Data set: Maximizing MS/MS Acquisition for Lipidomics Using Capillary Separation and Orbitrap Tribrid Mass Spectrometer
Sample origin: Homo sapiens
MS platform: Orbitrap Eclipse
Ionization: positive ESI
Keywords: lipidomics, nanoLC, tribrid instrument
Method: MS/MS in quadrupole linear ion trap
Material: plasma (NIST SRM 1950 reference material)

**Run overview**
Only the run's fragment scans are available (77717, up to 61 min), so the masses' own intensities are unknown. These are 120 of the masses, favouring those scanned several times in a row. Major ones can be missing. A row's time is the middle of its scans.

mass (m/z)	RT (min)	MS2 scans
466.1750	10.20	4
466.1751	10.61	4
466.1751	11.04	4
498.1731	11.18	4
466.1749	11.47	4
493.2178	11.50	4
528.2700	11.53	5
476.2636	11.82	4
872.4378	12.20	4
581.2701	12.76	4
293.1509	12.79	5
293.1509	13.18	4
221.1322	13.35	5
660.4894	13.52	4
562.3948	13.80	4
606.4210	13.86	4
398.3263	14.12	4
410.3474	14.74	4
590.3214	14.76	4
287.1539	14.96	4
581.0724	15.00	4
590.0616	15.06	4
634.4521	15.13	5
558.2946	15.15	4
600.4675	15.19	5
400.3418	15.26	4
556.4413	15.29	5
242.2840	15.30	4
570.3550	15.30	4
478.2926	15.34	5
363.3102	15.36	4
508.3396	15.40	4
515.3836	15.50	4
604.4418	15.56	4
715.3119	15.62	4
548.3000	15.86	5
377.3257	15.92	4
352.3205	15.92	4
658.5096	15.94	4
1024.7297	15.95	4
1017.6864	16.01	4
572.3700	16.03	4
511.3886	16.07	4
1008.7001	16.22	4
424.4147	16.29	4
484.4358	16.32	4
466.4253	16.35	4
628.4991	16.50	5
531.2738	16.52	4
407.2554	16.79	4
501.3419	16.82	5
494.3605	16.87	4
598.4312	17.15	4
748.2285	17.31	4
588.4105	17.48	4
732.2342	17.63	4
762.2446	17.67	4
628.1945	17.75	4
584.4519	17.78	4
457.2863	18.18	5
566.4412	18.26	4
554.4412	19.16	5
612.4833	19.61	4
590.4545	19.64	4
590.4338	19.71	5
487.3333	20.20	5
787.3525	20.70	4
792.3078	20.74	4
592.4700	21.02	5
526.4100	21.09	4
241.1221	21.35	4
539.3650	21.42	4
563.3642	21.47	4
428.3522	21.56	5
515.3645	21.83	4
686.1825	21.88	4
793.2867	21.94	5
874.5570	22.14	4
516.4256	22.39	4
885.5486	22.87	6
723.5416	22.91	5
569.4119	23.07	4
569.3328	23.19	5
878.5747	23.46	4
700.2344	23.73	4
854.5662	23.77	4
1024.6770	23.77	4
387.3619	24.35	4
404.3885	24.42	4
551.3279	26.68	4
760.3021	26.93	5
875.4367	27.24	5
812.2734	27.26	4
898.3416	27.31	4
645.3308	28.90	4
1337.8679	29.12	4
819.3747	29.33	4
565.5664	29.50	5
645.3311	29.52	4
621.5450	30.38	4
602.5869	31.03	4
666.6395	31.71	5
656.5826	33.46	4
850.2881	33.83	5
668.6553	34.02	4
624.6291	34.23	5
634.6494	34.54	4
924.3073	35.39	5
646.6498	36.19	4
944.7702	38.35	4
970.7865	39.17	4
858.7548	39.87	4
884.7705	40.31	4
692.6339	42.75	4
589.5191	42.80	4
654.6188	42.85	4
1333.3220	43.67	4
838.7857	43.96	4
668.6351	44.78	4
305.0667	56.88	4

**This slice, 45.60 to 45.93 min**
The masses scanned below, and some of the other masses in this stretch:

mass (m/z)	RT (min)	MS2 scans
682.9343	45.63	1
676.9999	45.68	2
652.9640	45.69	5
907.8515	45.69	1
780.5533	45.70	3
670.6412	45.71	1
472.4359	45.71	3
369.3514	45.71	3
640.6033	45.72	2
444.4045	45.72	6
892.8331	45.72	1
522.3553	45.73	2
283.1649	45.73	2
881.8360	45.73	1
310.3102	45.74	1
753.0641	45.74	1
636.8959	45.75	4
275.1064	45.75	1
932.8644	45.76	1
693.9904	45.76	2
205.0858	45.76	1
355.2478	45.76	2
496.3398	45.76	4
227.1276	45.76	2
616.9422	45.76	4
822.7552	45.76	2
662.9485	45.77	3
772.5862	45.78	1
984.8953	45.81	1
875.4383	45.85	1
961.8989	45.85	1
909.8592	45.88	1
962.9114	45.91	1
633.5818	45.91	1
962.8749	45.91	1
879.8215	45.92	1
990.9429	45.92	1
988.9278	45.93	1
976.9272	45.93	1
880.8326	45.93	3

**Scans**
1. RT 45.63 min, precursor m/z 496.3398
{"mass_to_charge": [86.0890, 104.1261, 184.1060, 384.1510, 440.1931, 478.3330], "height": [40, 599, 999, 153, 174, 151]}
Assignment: Tentative composition C24H51NO7P+. Much of the strong signal is not assigned to this ion.

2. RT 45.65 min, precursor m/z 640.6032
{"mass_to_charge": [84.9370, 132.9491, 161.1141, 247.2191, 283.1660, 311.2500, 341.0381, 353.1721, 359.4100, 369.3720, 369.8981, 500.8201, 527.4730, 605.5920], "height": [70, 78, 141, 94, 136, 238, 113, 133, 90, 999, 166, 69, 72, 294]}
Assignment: Tentative composition C43H78NO2+.

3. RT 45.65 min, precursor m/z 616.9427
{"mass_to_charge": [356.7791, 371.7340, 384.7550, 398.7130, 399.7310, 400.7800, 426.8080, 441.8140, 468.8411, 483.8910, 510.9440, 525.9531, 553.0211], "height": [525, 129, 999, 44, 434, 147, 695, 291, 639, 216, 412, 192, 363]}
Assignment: Likely inorganic or metal-containing ion. Estimated probability 0.65.

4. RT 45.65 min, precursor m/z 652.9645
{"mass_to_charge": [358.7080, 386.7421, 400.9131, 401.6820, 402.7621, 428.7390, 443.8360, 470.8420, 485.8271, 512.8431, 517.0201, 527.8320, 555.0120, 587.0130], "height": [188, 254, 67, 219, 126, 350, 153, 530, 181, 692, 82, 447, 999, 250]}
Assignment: Likely inorganic or metal-containing ion. Estimated probability 0.65.

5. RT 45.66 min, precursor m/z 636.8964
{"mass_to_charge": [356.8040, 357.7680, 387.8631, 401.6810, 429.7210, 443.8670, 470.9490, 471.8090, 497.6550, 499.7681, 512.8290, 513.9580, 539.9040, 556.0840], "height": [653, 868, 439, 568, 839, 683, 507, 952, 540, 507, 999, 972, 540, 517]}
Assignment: Likely inorganic or metal-containing ion. Estimated probability 0.65.

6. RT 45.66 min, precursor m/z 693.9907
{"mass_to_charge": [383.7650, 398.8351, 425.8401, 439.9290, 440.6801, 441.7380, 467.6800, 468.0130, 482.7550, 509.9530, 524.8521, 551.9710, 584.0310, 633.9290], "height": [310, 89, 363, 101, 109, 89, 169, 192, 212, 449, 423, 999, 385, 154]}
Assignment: Likely inorganic or metal-containing ion. Estimated probability 0.65.

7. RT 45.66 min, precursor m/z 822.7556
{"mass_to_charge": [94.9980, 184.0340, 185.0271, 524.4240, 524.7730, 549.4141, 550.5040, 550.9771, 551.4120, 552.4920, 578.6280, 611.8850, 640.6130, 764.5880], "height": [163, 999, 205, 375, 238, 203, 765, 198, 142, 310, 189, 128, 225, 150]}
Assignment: Tentative composition C51H100NO6+. Much of the strong signal is not assigned to this ion.

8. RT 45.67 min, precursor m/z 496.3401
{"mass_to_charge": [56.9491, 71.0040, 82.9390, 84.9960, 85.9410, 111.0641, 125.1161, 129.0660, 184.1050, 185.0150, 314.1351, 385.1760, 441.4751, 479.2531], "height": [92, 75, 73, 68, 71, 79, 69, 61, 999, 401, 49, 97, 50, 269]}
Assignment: Tentative composition C24H51NO7P+. Much of the strong signal is not assigned to this ion.

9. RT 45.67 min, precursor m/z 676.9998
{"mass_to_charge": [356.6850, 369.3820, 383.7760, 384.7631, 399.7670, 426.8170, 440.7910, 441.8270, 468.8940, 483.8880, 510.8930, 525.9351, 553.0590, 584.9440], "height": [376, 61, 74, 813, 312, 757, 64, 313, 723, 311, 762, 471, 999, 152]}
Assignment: Likely inorganic or metal-containing ion. Estimated probability 0.65.

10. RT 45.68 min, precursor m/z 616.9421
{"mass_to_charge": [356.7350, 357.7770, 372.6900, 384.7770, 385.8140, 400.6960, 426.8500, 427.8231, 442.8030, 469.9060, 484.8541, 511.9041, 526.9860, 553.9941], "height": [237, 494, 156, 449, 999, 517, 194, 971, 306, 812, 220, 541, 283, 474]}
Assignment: Likely inorganic or metal-containing ion. Estimated probability 0.65.

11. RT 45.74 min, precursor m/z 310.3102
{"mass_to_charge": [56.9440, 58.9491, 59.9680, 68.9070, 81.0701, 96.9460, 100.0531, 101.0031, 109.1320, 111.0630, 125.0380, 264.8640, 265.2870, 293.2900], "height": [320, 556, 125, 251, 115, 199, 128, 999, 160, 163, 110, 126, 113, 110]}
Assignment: Mass differences fit CH3NO to 265.2870.

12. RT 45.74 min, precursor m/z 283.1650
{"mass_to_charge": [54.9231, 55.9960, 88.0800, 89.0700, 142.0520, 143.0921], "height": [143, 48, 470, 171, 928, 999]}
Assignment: Tentative composition C14H23N2O4+. A better scan would help confirm this. Much of the strong signal is not assigned to this ion.

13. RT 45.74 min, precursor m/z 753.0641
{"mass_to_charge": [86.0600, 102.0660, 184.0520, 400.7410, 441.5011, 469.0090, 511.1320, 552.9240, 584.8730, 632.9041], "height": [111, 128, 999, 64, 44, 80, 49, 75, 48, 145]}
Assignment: Unknown.

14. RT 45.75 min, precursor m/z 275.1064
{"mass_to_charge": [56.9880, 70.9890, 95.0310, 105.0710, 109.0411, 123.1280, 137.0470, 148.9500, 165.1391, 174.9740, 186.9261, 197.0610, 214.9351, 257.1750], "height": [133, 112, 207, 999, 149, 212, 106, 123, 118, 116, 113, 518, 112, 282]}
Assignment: No annotation.

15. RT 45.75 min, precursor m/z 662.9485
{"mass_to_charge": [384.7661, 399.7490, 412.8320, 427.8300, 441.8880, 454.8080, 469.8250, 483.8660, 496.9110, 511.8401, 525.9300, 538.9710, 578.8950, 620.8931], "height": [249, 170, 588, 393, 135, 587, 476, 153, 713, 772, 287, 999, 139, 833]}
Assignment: Likely inorganic or metal-containing ion. Estimated probability 0.65.

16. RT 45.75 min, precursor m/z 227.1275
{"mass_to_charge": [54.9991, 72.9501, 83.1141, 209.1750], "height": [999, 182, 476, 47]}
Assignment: Ion formula C12H19O4+; adduct and structure open. A better scan would help confirm this. Much of the strong signal is not assigned to this ion.

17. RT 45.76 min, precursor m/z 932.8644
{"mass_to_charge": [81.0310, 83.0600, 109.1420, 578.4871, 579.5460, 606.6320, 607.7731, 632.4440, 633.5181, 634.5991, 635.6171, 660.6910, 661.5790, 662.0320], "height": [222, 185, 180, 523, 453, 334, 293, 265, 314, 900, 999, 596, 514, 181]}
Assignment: Tentative composition C59H114NO6+.

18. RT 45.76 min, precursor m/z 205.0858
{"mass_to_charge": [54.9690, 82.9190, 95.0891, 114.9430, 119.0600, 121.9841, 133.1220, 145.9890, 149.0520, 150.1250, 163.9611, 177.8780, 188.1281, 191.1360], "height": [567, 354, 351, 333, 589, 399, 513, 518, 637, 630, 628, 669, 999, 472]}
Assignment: No annotation.

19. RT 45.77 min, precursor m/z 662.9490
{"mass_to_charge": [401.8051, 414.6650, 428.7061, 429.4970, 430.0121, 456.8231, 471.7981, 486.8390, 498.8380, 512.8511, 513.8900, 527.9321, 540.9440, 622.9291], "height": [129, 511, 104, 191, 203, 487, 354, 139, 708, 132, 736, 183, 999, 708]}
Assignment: Likely inorganic or metal-containing ion. Estimated probability 0.65.

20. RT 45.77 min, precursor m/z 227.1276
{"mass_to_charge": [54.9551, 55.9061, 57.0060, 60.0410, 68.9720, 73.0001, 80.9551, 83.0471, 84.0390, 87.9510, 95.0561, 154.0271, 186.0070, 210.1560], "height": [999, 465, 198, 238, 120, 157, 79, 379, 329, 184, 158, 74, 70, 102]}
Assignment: Ion formula C12H19O4+; adduct and structure open. A better scan would help confirm this. Much of the strong signal is not assigned to this ion.

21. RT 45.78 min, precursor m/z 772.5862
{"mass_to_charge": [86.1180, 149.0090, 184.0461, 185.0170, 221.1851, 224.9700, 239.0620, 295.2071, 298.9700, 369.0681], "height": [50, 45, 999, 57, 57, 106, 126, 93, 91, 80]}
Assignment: Tentative composition C43H83NO8P+. A better scan would help confirm this.

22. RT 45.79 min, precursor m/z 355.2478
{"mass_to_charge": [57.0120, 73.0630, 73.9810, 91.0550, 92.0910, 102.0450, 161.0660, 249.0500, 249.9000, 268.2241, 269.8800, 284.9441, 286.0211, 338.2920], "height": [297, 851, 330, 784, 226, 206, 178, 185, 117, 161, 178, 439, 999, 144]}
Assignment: Likely siloxane background ion. A better scan would help confirm this. Estimated probability 0.93.

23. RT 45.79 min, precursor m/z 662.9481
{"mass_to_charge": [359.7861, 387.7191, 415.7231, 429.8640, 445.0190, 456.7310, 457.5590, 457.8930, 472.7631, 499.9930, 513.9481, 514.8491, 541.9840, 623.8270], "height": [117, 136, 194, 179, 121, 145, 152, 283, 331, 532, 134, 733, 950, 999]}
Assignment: Likely inorganic or metal-containing ion. Estimated probability 0.65.

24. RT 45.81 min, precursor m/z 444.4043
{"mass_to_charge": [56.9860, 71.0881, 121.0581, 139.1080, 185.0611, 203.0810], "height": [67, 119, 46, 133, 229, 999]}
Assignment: Ion formula C26H54NO4+; adduct and structure open. A better scan would help confirm this. Much of the strong signal is not assigned to this ion.

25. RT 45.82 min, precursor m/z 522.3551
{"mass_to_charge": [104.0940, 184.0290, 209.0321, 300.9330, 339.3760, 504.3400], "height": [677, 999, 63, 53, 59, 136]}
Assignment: Tentative composition C26H53NO7P+. A better scan would help confirm this.

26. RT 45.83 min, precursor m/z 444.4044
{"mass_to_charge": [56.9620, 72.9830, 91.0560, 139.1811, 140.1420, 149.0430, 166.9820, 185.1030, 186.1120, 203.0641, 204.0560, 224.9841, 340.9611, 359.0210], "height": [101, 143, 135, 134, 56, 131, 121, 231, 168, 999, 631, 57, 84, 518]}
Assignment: Ion formula C26H54NO4+; adduct and structure open. A better scan would help confirm this. Much of the strong signal is not assigned to this ion.

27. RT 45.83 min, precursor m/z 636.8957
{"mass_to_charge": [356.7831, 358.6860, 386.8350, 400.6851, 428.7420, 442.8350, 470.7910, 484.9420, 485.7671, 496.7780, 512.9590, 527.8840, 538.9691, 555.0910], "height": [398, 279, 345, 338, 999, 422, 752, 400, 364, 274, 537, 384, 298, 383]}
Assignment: Likely inorganic or metal-containing ion. Estimated probability 0.65.

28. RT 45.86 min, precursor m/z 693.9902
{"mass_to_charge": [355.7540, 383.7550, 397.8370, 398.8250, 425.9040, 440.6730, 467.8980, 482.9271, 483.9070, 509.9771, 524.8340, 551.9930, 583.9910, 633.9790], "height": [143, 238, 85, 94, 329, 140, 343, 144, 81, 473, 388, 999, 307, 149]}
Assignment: Likely inorganic or metal-containing ion. Estimated probability 0.65.

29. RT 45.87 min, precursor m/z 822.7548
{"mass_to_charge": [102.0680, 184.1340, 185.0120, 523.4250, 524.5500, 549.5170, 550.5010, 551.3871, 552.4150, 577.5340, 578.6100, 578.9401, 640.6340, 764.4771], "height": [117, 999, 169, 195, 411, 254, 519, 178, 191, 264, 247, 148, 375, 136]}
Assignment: Tentative composition C51H100NO6+.

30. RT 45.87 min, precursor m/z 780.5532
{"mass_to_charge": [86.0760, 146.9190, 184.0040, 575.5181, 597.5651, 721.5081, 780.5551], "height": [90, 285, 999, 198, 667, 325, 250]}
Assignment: Tentative composition C44H79NO8P+. A better scan would help confirm this.

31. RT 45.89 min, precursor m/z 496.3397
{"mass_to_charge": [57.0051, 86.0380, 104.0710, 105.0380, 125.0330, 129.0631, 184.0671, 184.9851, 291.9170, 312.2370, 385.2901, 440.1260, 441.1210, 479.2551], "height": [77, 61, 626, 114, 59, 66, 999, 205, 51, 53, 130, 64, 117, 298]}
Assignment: Tentative composition C24H51NO7P+. Much of the strong signal is not assigned to this ion.

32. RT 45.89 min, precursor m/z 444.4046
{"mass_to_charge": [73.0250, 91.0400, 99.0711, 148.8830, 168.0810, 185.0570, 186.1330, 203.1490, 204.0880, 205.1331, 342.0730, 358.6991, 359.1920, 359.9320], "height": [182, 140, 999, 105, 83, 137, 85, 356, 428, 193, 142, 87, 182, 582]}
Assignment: Tentative composition C26H54NO4+. A better scan would help confirm this. Much of the strong signal is not assigned to this ion.

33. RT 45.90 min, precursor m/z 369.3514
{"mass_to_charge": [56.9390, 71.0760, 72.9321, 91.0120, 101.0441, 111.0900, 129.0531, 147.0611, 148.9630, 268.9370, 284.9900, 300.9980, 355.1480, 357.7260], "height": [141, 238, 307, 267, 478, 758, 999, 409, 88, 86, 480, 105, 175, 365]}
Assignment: Tentative composition C27H45+. May be an in-source fragment. Much of the strong signal is not assigned to this ion.

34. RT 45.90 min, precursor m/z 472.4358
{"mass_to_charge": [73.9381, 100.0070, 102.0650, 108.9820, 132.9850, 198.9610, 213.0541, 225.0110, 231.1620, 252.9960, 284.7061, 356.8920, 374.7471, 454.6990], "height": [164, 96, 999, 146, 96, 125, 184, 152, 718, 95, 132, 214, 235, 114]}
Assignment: Tentative composition C28H58NO4+. Much of the strong signal is not assigned to this ion.

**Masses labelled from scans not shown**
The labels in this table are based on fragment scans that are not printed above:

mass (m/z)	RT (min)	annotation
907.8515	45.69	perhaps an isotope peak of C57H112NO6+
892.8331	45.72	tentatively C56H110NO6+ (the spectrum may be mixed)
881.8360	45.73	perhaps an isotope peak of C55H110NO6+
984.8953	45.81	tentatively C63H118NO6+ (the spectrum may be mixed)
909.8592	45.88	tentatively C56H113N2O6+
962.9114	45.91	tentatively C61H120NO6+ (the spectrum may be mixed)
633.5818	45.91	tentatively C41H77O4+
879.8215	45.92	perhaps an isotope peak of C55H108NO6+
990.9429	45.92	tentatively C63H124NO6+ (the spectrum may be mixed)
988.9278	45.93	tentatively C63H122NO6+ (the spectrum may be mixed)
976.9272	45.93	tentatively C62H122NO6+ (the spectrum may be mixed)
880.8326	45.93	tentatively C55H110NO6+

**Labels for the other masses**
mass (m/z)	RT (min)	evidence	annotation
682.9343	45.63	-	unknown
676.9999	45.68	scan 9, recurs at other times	probably an inorganic or metal-containing ion (perhaps background, or a peak's tail)
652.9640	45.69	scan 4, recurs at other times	probably an inorganic or metal-containing ion (perhaps background, or a peak's tail)
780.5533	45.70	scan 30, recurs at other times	tentatively C44H79NO8P+ (perhaps background, or a peak's tail)
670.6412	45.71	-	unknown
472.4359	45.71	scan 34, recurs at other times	tentatively C28H58NO4+ (the spectrum may be mixed) (perhaps background, or a peak's tail)
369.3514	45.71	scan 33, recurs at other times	tentatively C27H45+ (the spectrum may be mixed) (perhaps background, or a peak's tail)
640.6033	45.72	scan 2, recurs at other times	tentatively C43H78NO2+ (perhaps background, or a peak's tail)
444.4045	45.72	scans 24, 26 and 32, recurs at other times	probably C26H54NO4+ (the spectrum may be mixed) (perhaps background, or a peak's tail)
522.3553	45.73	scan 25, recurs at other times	tentatively C26H53NO7P+ (perhaps background, or a peak's tail)
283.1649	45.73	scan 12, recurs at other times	tentatively C14H23N2O4+ (the spectrum may be mixed) (perhaps background, or a peak's tail)
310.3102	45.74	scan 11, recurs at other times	unknown (perhaps background, or a peak's tail)
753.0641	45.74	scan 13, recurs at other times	unknown (perhaps background, or a peak's tail)
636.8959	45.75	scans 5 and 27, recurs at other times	probably an inorganic or metal-containing ion (perhaps background, or a peak's tail)
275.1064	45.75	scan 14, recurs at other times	unknown (perhaps background, or a peak's tail)
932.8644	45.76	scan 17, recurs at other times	tentatively C59H114NO6+ (perhaps background, or a peak's tail)
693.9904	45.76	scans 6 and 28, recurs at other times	probably an inorganic or metal-containing ion (perhaps background, or a peak's tail)
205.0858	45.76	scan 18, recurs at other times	unknown (perhaps background, or a peak's tail)
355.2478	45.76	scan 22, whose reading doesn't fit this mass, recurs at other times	unknown (perhaps background, or a peak's tail)
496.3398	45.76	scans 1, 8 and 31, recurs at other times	tentatively C24H51NO7P+ (the spectrum may be mixed) (perhaps background, or a peak's tail)
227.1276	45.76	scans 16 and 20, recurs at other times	probably C12H19O4+ (the spectrum may be mixed) (perhaps background, or a peak's tail)
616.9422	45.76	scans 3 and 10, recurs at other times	probably an inorganic or metal-containing ion (perhaps background, or a peak's tail)
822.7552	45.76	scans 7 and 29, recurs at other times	tentatively C51H100NO6+ (the spectrum may be mixed) (perhaps background, or a peak's tail)
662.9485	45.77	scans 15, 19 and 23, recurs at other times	probably an inorganic or metal-containing ion (perhaps background, or a peak's tail)
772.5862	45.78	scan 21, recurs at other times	tentatively C43H83NO8P+ (perhaps background, or a peak's tail)
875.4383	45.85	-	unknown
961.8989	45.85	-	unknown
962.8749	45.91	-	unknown